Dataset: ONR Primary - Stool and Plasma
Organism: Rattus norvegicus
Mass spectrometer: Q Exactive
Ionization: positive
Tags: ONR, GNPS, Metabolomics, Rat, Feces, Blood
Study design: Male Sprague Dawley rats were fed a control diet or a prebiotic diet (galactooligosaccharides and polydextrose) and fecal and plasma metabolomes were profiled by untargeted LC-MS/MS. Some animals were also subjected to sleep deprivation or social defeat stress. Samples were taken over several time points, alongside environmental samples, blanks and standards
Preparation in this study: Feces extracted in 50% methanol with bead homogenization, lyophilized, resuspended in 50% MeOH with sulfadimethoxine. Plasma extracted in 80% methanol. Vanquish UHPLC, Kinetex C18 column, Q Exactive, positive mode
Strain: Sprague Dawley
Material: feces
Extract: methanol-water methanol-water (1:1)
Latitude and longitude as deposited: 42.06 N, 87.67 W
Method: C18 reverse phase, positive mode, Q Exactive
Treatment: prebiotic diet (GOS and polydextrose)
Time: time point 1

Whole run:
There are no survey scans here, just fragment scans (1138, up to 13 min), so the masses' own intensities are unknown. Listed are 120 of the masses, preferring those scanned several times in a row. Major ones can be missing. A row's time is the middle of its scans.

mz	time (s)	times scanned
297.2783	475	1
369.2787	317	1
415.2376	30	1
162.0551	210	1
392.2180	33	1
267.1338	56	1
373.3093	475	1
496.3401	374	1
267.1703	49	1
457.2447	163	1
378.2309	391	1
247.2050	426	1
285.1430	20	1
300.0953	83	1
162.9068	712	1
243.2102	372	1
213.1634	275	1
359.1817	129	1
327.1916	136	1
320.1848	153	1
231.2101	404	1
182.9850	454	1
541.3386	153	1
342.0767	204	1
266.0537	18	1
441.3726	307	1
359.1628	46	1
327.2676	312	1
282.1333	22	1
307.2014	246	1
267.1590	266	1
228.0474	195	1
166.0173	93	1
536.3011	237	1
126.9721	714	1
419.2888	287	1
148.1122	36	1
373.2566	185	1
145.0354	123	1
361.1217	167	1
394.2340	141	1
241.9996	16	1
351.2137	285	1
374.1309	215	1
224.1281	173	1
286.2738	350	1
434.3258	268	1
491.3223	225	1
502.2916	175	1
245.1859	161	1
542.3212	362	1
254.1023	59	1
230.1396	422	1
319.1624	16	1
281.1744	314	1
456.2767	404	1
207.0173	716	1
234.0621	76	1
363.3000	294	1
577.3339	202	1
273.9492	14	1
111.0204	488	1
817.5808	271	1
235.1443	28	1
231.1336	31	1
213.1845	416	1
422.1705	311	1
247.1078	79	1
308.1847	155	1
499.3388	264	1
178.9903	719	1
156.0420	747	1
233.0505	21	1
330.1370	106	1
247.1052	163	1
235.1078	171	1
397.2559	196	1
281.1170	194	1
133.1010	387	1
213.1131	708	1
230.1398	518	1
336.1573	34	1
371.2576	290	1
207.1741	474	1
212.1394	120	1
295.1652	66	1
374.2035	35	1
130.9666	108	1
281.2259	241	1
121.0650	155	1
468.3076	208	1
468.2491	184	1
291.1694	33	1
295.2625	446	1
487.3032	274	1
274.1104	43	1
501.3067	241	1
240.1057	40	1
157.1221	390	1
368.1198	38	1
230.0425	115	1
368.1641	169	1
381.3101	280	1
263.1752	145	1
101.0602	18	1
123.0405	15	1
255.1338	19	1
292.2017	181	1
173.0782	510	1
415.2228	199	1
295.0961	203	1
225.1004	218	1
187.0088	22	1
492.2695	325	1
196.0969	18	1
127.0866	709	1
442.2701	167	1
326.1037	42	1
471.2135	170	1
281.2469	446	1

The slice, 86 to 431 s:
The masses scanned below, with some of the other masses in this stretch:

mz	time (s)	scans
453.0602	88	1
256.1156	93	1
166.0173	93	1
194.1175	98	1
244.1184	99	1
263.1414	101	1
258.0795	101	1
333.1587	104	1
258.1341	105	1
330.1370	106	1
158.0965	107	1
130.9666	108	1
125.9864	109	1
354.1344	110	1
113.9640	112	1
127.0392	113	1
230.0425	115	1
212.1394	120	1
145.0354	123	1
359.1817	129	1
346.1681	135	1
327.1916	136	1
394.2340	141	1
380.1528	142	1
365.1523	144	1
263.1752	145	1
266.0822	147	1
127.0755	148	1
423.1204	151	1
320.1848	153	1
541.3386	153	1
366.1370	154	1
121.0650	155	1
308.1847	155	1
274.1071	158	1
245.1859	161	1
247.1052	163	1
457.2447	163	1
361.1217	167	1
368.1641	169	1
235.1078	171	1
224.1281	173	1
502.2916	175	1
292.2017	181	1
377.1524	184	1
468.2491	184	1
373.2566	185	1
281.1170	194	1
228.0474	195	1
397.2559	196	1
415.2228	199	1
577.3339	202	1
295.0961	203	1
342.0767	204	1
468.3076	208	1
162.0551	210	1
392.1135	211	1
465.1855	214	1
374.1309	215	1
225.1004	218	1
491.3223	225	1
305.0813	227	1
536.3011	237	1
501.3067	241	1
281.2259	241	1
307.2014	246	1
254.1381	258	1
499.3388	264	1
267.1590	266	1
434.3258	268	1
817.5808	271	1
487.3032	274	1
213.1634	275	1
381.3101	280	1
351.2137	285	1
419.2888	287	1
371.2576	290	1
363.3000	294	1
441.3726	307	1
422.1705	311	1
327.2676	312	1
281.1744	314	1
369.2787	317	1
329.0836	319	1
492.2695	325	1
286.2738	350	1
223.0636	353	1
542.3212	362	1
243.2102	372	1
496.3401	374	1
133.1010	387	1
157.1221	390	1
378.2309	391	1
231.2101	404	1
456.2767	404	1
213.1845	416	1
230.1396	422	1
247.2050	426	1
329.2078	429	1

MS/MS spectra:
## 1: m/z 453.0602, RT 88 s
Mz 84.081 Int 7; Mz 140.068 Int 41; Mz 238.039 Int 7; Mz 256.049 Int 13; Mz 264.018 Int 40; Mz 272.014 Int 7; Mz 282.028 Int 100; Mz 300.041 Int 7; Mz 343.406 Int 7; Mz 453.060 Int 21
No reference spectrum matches. Formula: undetermined. Low-mass fragments fit 84.081 C5H10N+.

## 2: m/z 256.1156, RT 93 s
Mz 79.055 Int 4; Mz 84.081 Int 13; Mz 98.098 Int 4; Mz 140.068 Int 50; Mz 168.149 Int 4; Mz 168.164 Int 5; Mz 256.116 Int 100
Tentative composition C10H19NNaO5+. Estimated probability 0.50.
Assigned peaks:
79.055 C6H7+
84.081 C5H10N+ (loss of C5H9NaO5)
140.068 C5H11NNaO2+ (loss of C5H8O3)
256.116 C10H19NNaO5+ (precursor)

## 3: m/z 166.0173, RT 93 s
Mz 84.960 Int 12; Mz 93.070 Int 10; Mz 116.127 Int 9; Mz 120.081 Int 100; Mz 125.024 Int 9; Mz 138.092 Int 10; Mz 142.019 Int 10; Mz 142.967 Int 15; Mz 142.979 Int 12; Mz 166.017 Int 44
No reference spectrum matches. Formula: undetermined.

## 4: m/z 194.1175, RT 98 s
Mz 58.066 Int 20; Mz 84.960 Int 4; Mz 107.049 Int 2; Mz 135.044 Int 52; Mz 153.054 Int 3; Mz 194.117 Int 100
[M]+ of C11H16NO2; best candidate, uncertain: (4-carboxyphenyl)methyl-trimethylazanium, C[N+](C)(C)Cc1ccc(C(=O)O)cc1. Estimated probability 0.57.
Assigned peaks:
58.066 C3H8N+ (loss of C8H8O2)
107.049 C7H7O+ (loss of C4H9NO)
135.044 C8H7O2+ (loss of C3H9N)
194.117 C11H16NO2+ (precursor)
Candidates for C11H16NO2 [M]+, with the chance of each:
57% (4-carboxyphenyl)methyl-trimethylazanium, C[N+](C)(C)Cc1ccc(C(=O)O)cc1
6% (3-carboxyphenyl)methyl-trimethylazanium, C[N+](C)(C)Cc1cccc(C(=O)O)c1
37% something else

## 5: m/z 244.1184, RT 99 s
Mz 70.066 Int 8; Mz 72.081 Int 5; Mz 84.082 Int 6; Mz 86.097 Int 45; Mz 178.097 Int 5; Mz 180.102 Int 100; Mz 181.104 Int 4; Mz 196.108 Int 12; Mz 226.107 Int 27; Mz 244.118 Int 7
Ion C11H18NO5+, likely [M+H]+ of C11H17NO5; structure open. Estimated probability 0.77.
Assigned peaks:
70.066 C4H8N+ (loss of C7H10O5)
72.081 C4H10N+ (loss of C7H8O5)
84.082 C5H10N+ (loss of C6H8O5)
86.097 C5H12N+ (loss of C6H6O5)
180.102 C10H14NO2+ (loss of CH2O2 + H2O)
226.107 C11H16NO4+ (loss of H2O)
244.118 C11H18NO5+ (precursor)

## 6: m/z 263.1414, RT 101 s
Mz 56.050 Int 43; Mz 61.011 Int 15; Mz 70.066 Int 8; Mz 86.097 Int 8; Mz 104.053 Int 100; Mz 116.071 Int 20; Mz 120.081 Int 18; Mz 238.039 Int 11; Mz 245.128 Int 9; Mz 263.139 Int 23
Ion C11H23N2O3S+, likely [M+H]+ of C11H22N2O3S; structure open. Estimated probability 0.95. Likely class: Carboxylic acids and derivatives.
Assigned peaks:
56.050 C3H6N+
61.011 C2H5S+
70.066 C4H8N+ (loss of C7H15NO3S)
86.097 C5H12N+ (loss of C6H11NO3S)
104.053 C4H10NS+ (loss of C7H13NO3)
116.071 C5H10NO2+ (loss of C6H13NOS)
120.081 C8H10N+

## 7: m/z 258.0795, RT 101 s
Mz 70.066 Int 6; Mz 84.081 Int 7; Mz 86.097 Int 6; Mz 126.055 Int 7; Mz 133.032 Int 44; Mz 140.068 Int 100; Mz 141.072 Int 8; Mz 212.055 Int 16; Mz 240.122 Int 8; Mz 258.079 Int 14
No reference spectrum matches. Formula: undetermined. Low-mass fragments fit 86.097 C5H12N+, 84.081 C5H10N+, 70.066 C4H8N+.

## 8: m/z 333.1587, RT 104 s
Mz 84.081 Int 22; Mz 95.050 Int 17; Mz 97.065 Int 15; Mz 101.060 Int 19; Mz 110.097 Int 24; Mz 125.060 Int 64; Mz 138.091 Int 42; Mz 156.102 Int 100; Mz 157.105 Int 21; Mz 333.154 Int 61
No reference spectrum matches. Candidate ion formulas, none certain: C21H21N2O2+ 0.34; C13H25N4O4S+ 0.09. Low-mass fragments fit 125.060 C7H9O2+, 110.097 C7H12N+, 101.060 C5H9O2+, 97.065 C6H9O+, 95.050 C6H7O+, 84.081 C5H10N+.

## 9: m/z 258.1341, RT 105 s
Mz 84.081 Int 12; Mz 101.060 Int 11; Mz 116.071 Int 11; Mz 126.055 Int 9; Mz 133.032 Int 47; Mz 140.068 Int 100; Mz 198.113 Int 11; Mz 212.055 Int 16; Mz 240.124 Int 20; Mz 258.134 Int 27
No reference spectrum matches. Formula: undetermined. Losses from the precursor: H2O to 240.124, C2H4O2 to 198.113. Low-mass fragments fit 126.055 C6H8NO2+, 116.071 C5H10NO2+, 101.060 C5H9O2+, 84.081 C5H10N+.

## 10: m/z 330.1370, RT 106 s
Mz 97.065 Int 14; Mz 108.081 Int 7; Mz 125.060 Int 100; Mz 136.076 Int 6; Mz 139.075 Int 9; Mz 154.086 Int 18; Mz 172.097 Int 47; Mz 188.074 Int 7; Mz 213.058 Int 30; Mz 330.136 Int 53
Tentative composition C15H24NO5S+. Estimated probability 0.76.
Assigned peaks:
97.065 C6H9O+
108.081 C7H10N+
125.060 C7H9O2+
136.076 C8H10NO+ (loss of C7H14O4S)
139.075 C8H11O2+ (loss of C7H13NO3S)
154.086 C8H12NO2+ (loss of C7H12O3S)
172.097 C8H14NO3+ (loss of C7H10O2S)
188.074 C8H14NO2S+ (loss of C7H10O3)
213.058 C10H13O3S+ (loss of C5H11NO2)
330.136 C15H24NO5S+ (precursor)

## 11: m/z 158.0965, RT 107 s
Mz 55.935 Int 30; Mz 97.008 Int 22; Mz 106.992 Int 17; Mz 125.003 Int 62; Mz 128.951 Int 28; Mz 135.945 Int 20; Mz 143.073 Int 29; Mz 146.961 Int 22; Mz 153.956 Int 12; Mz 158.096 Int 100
The ion is C11H12N+. Possibly formed in the source. Some main peaks are unassigned, so the spectrum may be mixed.

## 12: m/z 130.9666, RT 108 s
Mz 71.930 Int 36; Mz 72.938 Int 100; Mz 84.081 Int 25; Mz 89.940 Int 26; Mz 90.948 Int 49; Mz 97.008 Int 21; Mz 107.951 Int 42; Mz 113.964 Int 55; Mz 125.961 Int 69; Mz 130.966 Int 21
Likely inorganic or metal-containing ion. Estimated probability 0.80.

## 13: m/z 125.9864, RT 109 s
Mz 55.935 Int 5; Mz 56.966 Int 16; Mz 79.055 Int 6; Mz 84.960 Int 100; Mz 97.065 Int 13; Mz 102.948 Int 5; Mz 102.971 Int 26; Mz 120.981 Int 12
Likely calcium adduct ion: CaC3H4NO2+. Estimated probability 0.65.

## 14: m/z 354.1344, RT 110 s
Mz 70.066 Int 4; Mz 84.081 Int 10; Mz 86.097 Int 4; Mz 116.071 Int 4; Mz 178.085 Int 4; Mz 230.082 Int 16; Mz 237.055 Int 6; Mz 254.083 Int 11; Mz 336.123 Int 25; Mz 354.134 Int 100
Tentative composition C20H20NO5+. Estimated probability 0.69.
Assigned peaks:
70.066 C4H8N+
84.081 C5H10N+
86.097 C5H12N+
116.071 C5H10NO2+
230.082 C13H12NO3+ (loss of C7H8O2)
237.055 C15H9O3+ (loss of C5H11NO2)
254.083 C15H12NO3+ (loss of C5H8O2)
336.123 C20H18NO4+ (loss of H2O)
354.134 C20H20NO5+ (precursor)

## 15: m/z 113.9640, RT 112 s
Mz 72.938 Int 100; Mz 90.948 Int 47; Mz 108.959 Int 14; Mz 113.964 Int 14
Likely iron adduct ion: FeC2H4NO+. Estimated probability 0.97.

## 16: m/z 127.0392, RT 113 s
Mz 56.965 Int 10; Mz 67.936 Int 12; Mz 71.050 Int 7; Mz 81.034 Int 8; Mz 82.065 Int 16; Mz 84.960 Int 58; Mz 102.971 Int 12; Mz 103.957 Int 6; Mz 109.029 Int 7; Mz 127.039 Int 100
Tentative composition C6H7O3+. This scan alone may not settle the call.

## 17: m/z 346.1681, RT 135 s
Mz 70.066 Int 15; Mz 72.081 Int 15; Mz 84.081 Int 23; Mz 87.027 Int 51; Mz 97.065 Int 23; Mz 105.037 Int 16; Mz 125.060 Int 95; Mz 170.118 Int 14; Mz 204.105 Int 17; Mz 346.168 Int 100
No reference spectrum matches. Candidate ion formulas, none certain: C16H28NO5S+ 0.41. Low-mass fragments fit 170.118 C9H16NO2+, 125.060 C7H9O2+, 97.065 C6H9O+, 84.081 C5H10N+, 72.081 C4H10N+, 70.066 C4H8N+.

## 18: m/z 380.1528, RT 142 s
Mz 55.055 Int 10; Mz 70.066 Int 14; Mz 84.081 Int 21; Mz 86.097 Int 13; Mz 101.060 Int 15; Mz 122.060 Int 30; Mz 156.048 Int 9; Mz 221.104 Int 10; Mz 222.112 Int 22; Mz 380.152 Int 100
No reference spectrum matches. Candidate ion formulas, none certain: C19H26NO5S+ 0.65. Top candidate: [M+H]+ of C19H25NO5S. If C19H26NO5S+: assigned ions: 222.112 C12H16NO3+, 156.048 C7H10NOS+, 122.060 C7H8NO+, 101.060 C5H9O2+, 86.097 C5H12N+, 84.081 C5H10N+, 70.066 C4H8N+, 55.055 C4H7+.

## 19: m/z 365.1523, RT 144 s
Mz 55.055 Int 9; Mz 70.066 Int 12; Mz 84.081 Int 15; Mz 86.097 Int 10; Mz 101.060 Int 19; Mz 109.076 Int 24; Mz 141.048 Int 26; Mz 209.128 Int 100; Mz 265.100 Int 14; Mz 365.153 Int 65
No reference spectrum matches. Candidate ion formulas, none certain: C18H25N2O4S+ 0.36. Low-mass fragments fit 109.076 C6H9N2+, 101.060 C5H9O2+, 86.097 C5H12N+, 84.081 C5H10N+, 70.066 C4H8N+, 55.055 C4H7+.

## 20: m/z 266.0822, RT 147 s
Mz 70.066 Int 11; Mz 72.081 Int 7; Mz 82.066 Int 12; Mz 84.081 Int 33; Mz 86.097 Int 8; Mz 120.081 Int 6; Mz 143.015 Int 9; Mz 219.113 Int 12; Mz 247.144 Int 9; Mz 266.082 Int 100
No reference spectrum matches. Formula: undetermined. Low-mass fragments fit 86.097 C5H12N+, 84.081 C5H10N+, 82.066 C5H8N+, 72.081 C4H10N+, 70.066 C4H8N+.

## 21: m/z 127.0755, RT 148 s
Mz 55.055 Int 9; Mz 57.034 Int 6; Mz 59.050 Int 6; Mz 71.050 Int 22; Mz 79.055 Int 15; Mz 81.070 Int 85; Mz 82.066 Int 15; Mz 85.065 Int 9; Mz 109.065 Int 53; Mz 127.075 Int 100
Ion C7H11O2+, likely [M+H]+ of C7H10O2; structure open. Estimated probability 0.87.
Assigned peaks:
55.055 C4H7+ (loss of C3H4O2)
57.034 C3H5O+ (loss of C4H6O)
59.050 C3H7O+ (loss of C4H4O)
71.050 C4H7O+ (loss of C3H4O)
79.055 C6H7+ (loss of CH4O2)
81.070 C6H9+ (loss of CH2O2)
85.065 C5H9O+ (loss of C2H2O)
109.065 C7H9O+ (loss of H2O)
127.075 C7H11O2+ (precursor)
Candidates for C7H10O2 [M+H]+, with the chance of each:
11% 2-methylhex-2-enedial, CC(C=O)=CCCC=O
89% something else

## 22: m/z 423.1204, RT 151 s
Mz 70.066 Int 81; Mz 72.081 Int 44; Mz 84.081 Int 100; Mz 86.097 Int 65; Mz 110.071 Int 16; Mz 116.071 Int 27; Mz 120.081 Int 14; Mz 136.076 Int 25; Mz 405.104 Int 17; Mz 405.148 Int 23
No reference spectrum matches. Formula: undetermined. Low-mass fragments fit 136.076 C8H10NO+, 120.081 C8H10N+, 116.071 C5H10NO2+, 110.071 C5H8N3+, 86.097 C5H12N+, 84.081 C5H10N+, 72.081 C4H10N+, 70.066 C4H8N+.

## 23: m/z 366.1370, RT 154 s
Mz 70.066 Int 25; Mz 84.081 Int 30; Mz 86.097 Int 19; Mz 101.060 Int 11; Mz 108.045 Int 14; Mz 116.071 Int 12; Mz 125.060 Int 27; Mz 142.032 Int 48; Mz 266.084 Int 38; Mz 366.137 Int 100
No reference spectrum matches. Candidate ion formulas, none certain: C18H24NO5S+ 0.83. If C18H24NO5S+: fragments: 266.084 C13H16NO3S+, 142.032 C6H8NOS+, 125.060 C7H9O2+, 116.071 C5H10NO2+, 108.045 C6H6NO+, 101.060 C5H9O2+, 86.097 C5H12N+, 84.081 C5H10N+, 70.066 C4H8N+.

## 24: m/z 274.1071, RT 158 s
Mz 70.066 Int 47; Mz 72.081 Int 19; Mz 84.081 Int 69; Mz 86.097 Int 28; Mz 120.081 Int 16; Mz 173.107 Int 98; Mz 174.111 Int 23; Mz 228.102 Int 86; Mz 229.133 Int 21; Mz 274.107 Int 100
Tentative composition C15H16NO4+. Estimated probability 0.59.
Assigned peaks:
70.066 C4H8N+
72.081 C4H10N+
84.081 C5H10N+ (loss of C10H6O4)
120.081 C8H10N+ (loss of C7H6O4)
228.102 C14H14NO2+ (loss of CH2O2)
274.107 C15H16NO4+ (precursor)

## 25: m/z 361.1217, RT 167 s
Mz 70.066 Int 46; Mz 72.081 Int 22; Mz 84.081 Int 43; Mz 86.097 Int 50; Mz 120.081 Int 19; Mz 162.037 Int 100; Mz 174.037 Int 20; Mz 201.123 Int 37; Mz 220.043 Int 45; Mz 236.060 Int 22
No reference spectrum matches. Candidate ion formulas, none certain: C18H21N2O4S+ 0.70. Top candidate: [M+H]+ of C18H20N2O4S. If C18H21N2O4S+: fragments: 220.043 C11H10NO2S+, 174.037 C10H8NS+, 162.037 C9H8NS+, 120.081 C8H10N+, 86.097 C5H12N+, 84.081 C5H10N+, 72.081 C4H10N+, 70.066 C4H8N+.

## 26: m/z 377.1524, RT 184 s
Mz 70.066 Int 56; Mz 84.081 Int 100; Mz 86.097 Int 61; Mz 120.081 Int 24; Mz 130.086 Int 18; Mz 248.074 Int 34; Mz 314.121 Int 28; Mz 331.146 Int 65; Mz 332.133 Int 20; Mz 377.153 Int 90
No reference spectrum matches. Formula: undetermined. Losses from the precursor: CH3NO to 332.133. Low-mass fragments fit 120.081 C8H10N+, 86.097 C5H12N+, 84.081 C5H10N+, 70.066 C4H8N+.

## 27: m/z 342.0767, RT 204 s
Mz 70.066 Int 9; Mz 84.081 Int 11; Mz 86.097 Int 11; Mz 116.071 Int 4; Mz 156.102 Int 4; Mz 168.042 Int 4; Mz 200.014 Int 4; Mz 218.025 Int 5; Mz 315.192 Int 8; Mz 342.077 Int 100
Tentative composition C15H18Cl2N3O2+. Estimated probability 0.56.
Assigned peaks:
70.066 C4H8N+
84.081 C5H10N+
86.097 C5H12N+
116.071 C5H10NO2+
156.102 C8H14NO2+ (loss of C7H4Cl2N2)
218.025 C8H10Cl2N3+ (loss of C7H8O2)
342.077 C15H18Cl2N3O2+ (precursor)

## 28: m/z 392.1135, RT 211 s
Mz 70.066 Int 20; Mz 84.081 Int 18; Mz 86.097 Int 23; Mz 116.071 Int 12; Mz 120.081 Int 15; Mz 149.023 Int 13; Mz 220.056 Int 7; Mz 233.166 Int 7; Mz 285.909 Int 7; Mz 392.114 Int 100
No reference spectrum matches. Formula: undetermined. Low-mass fragments fit 120.081 C8H10N+, 116.071 C5H10NO2+, 86.097 C5H12N+, 84.081 C5H10N+, 70.066 C4H8N+.

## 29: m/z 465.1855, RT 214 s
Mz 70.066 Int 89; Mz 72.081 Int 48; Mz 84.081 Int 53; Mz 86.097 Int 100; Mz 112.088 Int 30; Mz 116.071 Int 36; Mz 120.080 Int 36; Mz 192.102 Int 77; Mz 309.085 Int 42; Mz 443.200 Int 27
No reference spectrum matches. Formula: undetermined. Low-mass fragments fit 120.080 C8H10N+, 116.071 C5H10NO2+, 86.097 C5H12N+, 84.081 C5H10N+, 72.081 C4H10N+, 70.066 C4H8N+.

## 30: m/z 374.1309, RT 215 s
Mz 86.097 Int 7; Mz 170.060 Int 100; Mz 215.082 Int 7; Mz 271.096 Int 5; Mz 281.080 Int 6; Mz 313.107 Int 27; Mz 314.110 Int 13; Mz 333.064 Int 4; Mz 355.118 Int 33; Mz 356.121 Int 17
Tentative composition C19H18F2N3O3+. Estimated probability 0.56.
Assigned peaks:
86.097 C5H12N+
170.060 C11H8NO+
356.121 C19H16F2N3O2+ (loss of H2O)

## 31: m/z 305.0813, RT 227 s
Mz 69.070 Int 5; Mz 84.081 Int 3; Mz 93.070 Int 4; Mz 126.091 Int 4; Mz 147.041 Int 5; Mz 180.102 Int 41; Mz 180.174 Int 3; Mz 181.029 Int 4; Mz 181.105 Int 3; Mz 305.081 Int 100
Tentative composition C14H18NaO4S+. Another ion of the same compound would help confirm this.

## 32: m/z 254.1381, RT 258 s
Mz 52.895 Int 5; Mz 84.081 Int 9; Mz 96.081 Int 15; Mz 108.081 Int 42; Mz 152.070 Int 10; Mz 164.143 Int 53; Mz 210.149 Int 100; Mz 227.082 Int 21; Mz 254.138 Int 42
Tentative composition C13H20NO4+. Another ion of the same compound would help confirm this. Estimated probability 0.55.
Assigned peaks:
84.081 C5H10N+ (loss of C8H10O4)
96.081 C6H10N+ (loss of C7H10O4)
108.081 C7H10N+ (loss of C6H10O4)
152.070 C8H10NO2+ (loss of C5H10O2)
164.143 C11H18N+ (loss of C2H2O4)
210.149 C12H20NO2+ (loss of CO2)
254.138 C13H20NO4+ (precursor)

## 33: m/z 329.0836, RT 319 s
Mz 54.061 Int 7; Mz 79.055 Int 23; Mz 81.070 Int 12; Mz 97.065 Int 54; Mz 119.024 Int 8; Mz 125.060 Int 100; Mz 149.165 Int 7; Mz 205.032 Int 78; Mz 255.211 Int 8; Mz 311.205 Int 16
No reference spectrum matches. Candidate ion formulas, none certain: C12H18NaO9+ 0.51; C18H17O4S+ 0.32. Top candidate: [M+Na]+ of C12H18O9. If C12H18NaO9+: assigned ions: 205.032 C5H10NaO7+, 125.060 C7H9O2+, 97.065 C6H9O+, 81.070 C6H9+, 79.055 C6H7+.

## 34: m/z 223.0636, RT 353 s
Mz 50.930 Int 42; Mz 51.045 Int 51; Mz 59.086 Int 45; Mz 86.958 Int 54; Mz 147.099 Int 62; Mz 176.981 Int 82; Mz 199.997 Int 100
Tentative composition C9H19S3+. Some main peaks are unassigned, so the spectrum may be mixed.

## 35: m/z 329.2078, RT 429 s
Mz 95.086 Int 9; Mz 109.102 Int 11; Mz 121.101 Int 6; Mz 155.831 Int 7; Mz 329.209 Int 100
Tentative composition C19H30NaO3+. Another ion of the same compound would help confirm this. Estimated probability 0.76.
Assigned peaks:
95.086 C7H11+
109.102 C8H13+
121.101 C9H13+
329.209 C19H30NaO3+ (precursor)

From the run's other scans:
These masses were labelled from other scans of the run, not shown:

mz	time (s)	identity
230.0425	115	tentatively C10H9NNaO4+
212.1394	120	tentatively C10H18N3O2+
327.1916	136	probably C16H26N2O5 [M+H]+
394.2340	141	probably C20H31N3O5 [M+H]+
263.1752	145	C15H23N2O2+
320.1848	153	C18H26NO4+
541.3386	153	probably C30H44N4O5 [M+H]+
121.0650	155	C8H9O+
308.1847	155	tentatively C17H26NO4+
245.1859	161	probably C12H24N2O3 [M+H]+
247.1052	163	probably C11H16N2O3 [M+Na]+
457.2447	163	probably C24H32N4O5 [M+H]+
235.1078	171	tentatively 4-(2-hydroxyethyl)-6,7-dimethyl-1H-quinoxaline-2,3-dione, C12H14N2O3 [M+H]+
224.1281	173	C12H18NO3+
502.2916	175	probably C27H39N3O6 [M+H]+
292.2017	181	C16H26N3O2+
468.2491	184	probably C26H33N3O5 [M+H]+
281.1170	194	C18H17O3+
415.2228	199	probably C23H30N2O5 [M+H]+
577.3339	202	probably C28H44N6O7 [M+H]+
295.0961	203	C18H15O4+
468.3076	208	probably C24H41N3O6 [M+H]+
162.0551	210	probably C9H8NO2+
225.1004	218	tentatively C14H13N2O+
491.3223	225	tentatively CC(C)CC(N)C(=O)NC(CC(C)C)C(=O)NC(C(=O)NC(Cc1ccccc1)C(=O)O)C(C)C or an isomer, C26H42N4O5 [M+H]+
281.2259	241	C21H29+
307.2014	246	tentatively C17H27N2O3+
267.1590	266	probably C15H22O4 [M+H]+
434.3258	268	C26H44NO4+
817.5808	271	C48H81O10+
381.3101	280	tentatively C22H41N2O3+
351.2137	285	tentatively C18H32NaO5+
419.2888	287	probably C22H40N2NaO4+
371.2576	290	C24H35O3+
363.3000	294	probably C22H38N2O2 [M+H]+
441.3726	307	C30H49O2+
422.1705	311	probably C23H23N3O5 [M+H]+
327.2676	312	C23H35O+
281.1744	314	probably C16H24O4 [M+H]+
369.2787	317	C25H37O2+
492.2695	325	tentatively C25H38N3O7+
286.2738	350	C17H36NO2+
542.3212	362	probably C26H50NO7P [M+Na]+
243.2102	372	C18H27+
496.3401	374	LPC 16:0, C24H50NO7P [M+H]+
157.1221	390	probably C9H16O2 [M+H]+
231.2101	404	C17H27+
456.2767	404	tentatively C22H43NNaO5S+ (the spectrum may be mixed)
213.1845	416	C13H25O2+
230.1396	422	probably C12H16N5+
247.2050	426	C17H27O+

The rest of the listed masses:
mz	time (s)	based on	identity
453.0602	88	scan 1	unlabelled
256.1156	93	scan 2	tentatively C10H19NNaO5+
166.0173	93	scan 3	unlabelled
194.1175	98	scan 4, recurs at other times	tentatively (4-carboxyphenyl)methyl-trimethylazanium, C11H16NO2 [M]+, usually a lab contaminant (perhaps background, or a peak's tail)
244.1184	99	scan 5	probably C11H17NO5 [M+H]+
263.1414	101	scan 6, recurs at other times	probably C11H22N2O3S [M+H]+ (perhaps background, or a peak's tail)
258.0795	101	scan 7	unlabelled
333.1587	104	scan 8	unlabelled
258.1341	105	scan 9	unlabelled
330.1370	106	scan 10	tentatively C15H24NO5S+
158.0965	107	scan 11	probably C11H12N+ (the spectrum may be mixed)
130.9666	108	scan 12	probably an inorganic or metal-containing ion
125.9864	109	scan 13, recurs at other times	probably a calcium adduct ion (perhaps background, or a peak's tail)
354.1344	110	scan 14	tentatively C20H20NO5+
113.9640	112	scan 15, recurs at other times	probably an iron adduct ion (perhaps background, or a peak's tail)
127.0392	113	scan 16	tentatively C6H7O3+
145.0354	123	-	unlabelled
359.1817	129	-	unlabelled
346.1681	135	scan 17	unlabelled
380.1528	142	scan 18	unlabelled
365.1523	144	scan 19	unlabelled
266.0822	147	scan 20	unlabelled
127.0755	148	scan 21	probably C7H10O2 [M+H]+
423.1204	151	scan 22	unlabelled
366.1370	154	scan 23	unlabelled
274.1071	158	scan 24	tentatively C15H16NO4+
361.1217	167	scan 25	unlabelled
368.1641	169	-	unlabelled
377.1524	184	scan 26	unlabelled
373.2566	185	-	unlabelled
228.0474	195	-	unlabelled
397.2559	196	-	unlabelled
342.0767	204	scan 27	tentatively C15H18Cl2N3O2+
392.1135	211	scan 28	unlabelled
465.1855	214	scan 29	unlabelled
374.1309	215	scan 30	tentatively C19H18F2N3O3+
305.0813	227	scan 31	tentatively C14H18NaO4S+
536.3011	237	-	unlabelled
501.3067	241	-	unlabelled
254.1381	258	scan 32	tentatively C13H20NO4+
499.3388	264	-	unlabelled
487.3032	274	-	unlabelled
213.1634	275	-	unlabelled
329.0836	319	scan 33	unlabelled
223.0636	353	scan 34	tentatively C9H19S3+ (the spectrum may be mixed)
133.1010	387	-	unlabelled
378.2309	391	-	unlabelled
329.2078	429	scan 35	tentatively C19H30NaO3+